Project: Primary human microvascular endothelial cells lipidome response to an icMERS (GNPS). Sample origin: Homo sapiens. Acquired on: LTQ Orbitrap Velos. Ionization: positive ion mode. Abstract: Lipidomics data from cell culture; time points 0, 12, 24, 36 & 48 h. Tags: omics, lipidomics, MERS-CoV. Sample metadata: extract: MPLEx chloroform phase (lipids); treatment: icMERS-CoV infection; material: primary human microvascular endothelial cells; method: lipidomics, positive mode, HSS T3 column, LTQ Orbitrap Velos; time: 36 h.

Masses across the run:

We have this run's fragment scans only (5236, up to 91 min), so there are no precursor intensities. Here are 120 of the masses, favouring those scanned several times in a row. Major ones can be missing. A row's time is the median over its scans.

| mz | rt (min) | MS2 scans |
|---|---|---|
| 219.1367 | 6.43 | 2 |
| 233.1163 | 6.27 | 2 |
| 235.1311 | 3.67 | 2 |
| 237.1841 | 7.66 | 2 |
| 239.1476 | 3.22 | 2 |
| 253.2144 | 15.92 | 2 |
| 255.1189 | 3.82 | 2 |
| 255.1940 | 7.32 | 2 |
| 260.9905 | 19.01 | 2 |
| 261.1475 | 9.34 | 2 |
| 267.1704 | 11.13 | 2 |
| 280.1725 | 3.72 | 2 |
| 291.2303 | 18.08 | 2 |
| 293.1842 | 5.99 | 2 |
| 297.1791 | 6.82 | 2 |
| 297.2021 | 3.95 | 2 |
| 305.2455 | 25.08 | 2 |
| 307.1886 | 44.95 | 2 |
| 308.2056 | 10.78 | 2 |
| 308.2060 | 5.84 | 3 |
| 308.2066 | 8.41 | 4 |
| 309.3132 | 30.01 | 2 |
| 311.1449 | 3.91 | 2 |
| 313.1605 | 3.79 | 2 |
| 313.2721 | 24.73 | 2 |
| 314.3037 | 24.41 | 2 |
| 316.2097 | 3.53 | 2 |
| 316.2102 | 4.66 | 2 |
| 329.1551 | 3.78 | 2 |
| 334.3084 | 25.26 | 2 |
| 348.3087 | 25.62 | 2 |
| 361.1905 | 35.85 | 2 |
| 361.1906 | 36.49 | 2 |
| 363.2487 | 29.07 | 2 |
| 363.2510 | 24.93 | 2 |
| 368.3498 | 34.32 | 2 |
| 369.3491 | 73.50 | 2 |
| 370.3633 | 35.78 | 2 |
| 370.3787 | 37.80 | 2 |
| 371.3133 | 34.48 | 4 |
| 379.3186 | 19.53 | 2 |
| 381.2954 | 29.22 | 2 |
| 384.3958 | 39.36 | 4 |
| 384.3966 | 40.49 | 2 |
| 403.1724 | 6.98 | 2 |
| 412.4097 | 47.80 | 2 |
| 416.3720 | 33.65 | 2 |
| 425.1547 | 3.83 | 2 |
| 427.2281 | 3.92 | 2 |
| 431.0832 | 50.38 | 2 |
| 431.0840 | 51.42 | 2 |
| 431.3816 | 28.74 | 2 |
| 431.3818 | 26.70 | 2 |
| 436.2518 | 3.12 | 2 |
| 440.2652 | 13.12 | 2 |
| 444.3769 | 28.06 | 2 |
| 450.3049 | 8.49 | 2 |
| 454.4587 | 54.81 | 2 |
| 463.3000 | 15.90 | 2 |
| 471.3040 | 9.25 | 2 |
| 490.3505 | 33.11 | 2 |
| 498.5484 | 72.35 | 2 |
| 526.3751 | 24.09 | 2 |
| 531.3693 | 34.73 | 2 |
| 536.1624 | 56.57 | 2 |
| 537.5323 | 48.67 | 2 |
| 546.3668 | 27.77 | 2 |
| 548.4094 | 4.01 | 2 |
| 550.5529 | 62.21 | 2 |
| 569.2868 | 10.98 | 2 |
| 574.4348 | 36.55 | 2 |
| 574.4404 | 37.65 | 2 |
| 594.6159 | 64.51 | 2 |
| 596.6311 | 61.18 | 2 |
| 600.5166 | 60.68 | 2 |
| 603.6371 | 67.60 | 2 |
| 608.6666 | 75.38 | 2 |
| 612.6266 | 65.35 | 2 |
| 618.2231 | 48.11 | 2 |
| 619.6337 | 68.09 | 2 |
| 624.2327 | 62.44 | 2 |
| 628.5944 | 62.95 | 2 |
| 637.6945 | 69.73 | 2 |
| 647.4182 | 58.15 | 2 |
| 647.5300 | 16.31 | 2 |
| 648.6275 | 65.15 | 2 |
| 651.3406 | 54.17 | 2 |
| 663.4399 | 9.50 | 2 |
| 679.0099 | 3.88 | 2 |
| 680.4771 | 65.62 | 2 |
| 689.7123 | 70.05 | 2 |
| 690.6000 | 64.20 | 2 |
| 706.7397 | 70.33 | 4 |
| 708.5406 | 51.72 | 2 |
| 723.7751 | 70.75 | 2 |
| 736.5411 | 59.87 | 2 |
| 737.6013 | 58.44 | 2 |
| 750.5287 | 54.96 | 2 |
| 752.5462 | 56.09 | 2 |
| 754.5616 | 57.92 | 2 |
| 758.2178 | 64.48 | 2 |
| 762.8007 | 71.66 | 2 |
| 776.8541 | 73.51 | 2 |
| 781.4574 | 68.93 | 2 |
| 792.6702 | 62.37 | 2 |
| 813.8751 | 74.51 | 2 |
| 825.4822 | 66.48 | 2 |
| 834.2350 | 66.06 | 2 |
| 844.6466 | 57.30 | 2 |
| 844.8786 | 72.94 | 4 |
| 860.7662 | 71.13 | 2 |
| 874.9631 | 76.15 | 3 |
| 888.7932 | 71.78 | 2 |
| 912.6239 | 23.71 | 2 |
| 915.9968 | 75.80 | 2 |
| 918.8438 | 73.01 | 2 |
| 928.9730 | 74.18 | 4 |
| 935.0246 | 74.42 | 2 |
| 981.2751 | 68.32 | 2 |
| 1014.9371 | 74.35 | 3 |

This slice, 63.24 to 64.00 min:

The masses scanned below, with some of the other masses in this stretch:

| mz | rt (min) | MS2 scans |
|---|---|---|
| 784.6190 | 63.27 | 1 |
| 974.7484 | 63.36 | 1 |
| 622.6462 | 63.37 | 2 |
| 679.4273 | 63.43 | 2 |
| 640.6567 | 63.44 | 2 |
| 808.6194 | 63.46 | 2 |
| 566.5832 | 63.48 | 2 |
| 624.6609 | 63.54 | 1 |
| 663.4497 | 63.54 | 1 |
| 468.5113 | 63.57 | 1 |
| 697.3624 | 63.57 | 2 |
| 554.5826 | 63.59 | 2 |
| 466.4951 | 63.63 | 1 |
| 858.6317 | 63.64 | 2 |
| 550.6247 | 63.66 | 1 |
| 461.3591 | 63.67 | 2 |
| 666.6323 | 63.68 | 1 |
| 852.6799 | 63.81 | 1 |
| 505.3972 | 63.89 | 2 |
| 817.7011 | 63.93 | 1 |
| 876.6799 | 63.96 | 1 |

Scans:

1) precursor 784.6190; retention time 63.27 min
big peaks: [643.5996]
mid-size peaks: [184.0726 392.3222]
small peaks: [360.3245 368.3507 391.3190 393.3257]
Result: Ion formula C45H87NO7P+; adduct and structure open. Class: Glycerophospholipids.
Peak assignments: 184.0726 = C5H15NO4P+; 360.3245 = C24H42NO+; 391.3190 = C25H43O3+; 643.5996 = C43H79O3+

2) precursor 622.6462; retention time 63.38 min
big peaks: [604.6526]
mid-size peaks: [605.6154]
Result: Tentative composition C41H84NO2+.

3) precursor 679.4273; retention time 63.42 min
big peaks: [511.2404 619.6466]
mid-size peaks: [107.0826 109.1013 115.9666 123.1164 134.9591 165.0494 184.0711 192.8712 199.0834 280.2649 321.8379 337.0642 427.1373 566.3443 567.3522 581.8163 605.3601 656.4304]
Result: Fragments with one fitting formula: 123.1164 C9H15+, 109.1013 C8H13+. No formula scored well. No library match.

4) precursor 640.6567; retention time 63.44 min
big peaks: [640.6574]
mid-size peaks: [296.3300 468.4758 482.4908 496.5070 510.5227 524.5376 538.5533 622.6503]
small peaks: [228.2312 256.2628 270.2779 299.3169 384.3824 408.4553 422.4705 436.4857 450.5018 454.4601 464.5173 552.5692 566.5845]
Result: Tentative composition C41H86NO3+. Another ion of the same compound would help confirm this.
Peak assignments: 228.2312 = C14H30NO+; 256.2628 = C16H34NO+; 270.2779 = C17H36NO+; 296.3300 = C20H42N+; 384.3824 = C24H50NO2+; 408.4553 = C28H58N+; 422.4705 = C29H60N+; 436.4857 = C30H62N+; 450.5018 = C31H64N+; 454.4601 = C29H60NO2+; 464.5173 = C32H66N+; 468.4758 = C30H62NO2+; 482.4908 = C31H64NO2+; 496.5070 = C32H66NO2+; 510.5227 = C33H68NO2+; 524.5376 = C34H70NO2+; 538.5533 = C35H72NO2+; 552.5692 = C36H74NO2+ (loss of C5H12O); 566.5845 = C37H76NO2+ (loss of C4H10O); 622.6503 = C41H84NO2+ (loss of H2O); 640.6574 = C41H86NO3+ (precursor)

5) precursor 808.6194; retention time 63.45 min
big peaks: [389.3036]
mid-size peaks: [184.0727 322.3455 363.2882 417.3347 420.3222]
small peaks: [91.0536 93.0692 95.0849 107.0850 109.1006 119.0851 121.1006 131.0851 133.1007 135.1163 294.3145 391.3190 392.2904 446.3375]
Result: Ion formula C47H87NO7P+; adduct and structure open.
Peak assignments: 91.0536 = C7H7+; 93.0692 = C7H9+; 95.0849 = C7H11+; 107.0850 = C8H11+; 109.1006 = C8H13+; 119.0851 = C9H11+; 121.1006 = C9H13+; 133.1007 = C10H13+; 135.1163 = C10H15+; 184.0727 = C5H15NO4P+; 322.3455 = C22H44N+; 363.2882 = C23H39O3+; 389.3036 = C25H41O3+; 391.3190 = C25H43O3+; 392.2904 = C20H43NO4P+; 417.3347 = C27H45O3+; 446.3375 = C24H49NO4P+

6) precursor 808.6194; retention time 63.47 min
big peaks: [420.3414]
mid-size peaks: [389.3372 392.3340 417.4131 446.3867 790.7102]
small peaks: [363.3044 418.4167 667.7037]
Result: Ion formula C47H87NO7P+; adduct and structure open. This scan alone may not settle the call.

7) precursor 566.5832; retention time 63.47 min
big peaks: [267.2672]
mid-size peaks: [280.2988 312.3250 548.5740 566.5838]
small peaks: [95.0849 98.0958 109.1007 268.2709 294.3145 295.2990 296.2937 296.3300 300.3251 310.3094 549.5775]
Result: Ion formula C37H76NO2+; adduct and structure open.
Peak assignments: 95.0849 = C7H11+; 109.1007 = C8H13+; 267.2672 = C18H35O+; 280.2988 = C19H38N+; 294.3145 = C20H40N+; 296.2937 = C19H38NO+; 300.3251 = C19H42NO+; 310.3094 = C20H40NO+; 312.3250 = C20H42NO+; 548.5740 = C37H74NO+ (loss of H2O); 566.5838 = C37H76NO2+ (precursor)

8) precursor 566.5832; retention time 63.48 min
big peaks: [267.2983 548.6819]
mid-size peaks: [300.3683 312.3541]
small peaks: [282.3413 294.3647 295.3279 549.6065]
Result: Ion formula C37H76NO2+; adduct and structure open. This scan alone may not settle the call. Much of the strong signal is not assigned to this ion.

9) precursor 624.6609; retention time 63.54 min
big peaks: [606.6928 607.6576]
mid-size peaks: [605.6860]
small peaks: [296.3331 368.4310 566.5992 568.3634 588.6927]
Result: Ion formula C41H86NO2+; adduct and structure open. This scan alone may not settle the call.

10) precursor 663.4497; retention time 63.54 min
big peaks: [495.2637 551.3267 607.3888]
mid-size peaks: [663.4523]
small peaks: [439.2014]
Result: Likely Tris(2,4-di-tert-butylphenyl)phosphate, CC(C)(C)c1ccc(OP(=O)(Oc2ccc(C(C)(C)C)cc2C(C)(C)C)Oc2ccc(C(C)(C)C)cc2C(C)(C)C)c(C(C)(C)C)c1 or a close isomer (C42H63O4P, [M+H]+). Class: Organic phosphoric acids and derivatives.
Possible structures for C42H63O4P [M+H]+ (probability): Tris(2,4-di-tert-butylphenyl)phosphate, CC(C)(C)c1ccc(OP(=O)(Oc2ccc(C(C)(C)C)cc2C(C)(C)C)Oc2ccc(C(C)(C)C)cc2C(C)(C)C)c(C(C)(C)C)c1 (0.40); tris(3,5-ditert-butylphenyl) phosphate, CC(C)(C)c1cc(OP(=O)(Oc2cc(C(C)(C)C)cc(C(C)(C)C)c2)Oc2cc(C(C)(C)C)cc(C(C)(C)C)c2)cc(C(C)(C)C)c1 (0.04); other (0.56)
Peak assignments: 439.2014 = C26H32O4P+; 495.2637 = C30H40O4P+; 551.3267 = C34H48O4P+; 607.3888 = C38H56O4P+ (loss of C4H8); 663.4523 = C42H64O4P+ (precursor)

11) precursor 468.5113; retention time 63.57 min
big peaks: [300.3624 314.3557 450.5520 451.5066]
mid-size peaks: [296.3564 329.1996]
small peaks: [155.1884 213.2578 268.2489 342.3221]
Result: Tentative composition C31H66NO+. This scan alone may not settle the call.

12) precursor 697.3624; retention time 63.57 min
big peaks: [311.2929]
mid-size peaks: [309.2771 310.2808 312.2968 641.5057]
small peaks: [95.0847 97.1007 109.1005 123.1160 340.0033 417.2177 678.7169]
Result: Fragments with one fitting formula: 109.1005 C8H13+, 95.0847 C7H11+. No formula scored well. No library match.

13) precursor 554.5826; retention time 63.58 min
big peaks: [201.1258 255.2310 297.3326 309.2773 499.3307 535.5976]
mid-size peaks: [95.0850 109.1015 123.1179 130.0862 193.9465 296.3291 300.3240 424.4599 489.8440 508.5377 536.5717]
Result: Tentative composition C36H76NO2+. This scan alone may not settle the call.

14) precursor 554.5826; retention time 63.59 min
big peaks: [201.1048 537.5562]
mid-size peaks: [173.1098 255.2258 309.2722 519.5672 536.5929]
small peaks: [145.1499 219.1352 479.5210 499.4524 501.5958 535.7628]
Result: Tentative composition C36H76NO2+.

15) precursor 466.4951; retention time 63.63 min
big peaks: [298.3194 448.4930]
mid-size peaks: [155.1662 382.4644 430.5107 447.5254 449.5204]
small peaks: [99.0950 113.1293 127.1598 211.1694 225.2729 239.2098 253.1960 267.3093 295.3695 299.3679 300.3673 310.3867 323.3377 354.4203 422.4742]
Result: Tentative composition C31H64NO+. This scan alone may not settle the call.

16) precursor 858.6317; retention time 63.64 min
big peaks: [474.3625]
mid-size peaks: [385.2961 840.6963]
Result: Ion formula C51H89NO7P+; adduct and structure open. This scan alone may not settle the call.
Peak assignments: 385.2961 = C25H39NO2+•

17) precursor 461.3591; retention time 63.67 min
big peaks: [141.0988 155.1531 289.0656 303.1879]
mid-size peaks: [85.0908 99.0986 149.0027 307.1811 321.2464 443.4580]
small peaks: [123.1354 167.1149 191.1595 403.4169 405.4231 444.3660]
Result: Ion formula C29H49O4+; adduct and structure open. This scan alone may not settle the call. Much of the strong signal is not assigned to this ion.

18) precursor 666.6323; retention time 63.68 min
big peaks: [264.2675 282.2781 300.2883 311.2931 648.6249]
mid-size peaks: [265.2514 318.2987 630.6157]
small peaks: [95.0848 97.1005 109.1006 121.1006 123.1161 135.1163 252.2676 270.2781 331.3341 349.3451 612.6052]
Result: A weak lead: Cer 42:1;O3, C42H83NO4, [M+H]+.
Peak assignments: 95.0848 = C7H11+; 97.1005 = C7H13+; 109.1006 = C8H13+; 121.1006 = C9H13+; 252.2676 = C17H34N+; 264.2675 = C18H34N+; 265.2514 = C18H33O+; 270.2781 = C17H36NO+; 282.2781 = C18H36NO+; 300.2883 = C18H38NO2+; 311.2931 = C20H39O2+; 318.2987 = C18H40NO3+; 349.3451 = C24H45O+; 630.6157 = C42H80NO2+ (loss of 2 H2O); 648.6249 = C42H82NO3+ (loss of H2O)

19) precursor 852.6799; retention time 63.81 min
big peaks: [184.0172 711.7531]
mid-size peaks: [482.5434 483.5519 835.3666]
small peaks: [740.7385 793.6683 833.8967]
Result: Tentative composition C50H95NO7P+.

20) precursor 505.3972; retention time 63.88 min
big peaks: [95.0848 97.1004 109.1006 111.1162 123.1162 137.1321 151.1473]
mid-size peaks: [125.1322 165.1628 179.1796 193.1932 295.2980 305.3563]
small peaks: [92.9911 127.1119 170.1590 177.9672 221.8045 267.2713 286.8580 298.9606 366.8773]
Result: Fragments with one fitting formula: 165.1628 C12H21+, 151.1473 C11H19+, 137.1321 C10H17+, 127.1119 C8H15O+, 125.1322 C9H17+, 123.1162 C9H15+, 111.1162 C8H15+, 109.1006 C8H13+, 97.1004 C7H13+, 95.0848 C7H11+. Tentative formulas, best first: C28H58O5P+ 0.11. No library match.

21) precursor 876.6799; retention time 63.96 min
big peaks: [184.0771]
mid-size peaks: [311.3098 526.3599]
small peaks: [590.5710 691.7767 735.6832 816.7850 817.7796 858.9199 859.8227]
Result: Tentative composition C52H95NO7P+.

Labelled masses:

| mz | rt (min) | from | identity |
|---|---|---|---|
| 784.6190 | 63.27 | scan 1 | C45H87NO7P+ |
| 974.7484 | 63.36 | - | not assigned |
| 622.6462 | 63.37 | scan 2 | tentatively C41H84NO2+ |
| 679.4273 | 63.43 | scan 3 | not assigned |
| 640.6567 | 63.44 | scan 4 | tentatively C41H86NO3+ |
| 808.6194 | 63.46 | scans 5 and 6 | C47H87NO7P+ |
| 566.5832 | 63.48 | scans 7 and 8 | C37H76NO2+ |
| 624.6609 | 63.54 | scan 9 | probably C41H86NO2+ |
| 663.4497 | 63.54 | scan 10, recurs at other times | likely Tris(2,4-di-tert-butylphenyl)phosphate or an isomer, C42H63O4P [M+H]+, usually a lab contaminant (perhaps background, or a peak's tail) |
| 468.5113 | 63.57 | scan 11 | tentatively C31H66NO+ |
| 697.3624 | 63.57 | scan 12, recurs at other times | not assigned (perhaps background, or a peak's tail) |
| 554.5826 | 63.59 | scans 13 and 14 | tentatively C36H76NO2+ |
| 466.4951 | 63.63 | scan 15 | tentatively C31H64NO+ |
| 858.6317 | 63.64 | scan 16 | probably C51H89NO7P+ |
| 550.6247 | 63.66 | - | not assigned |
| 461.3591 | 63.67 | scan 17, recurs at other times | probably C29H49O4+ (the spectrum may be mixed) (perhaps background, or a peak's tail) |
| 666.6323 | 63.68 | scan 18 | tentatively Cer 42:1;O3, C42H83NO4 [M+H]+ |
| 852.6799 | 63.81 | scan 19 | tentatively C50H95NO7P+ |
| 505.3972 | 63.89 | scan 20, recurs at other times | not assigned (perhaps background, or a peak's tail) |
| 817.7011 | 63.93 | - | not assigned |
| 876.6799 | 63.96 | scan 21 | tentatively C52H95NO7P+ |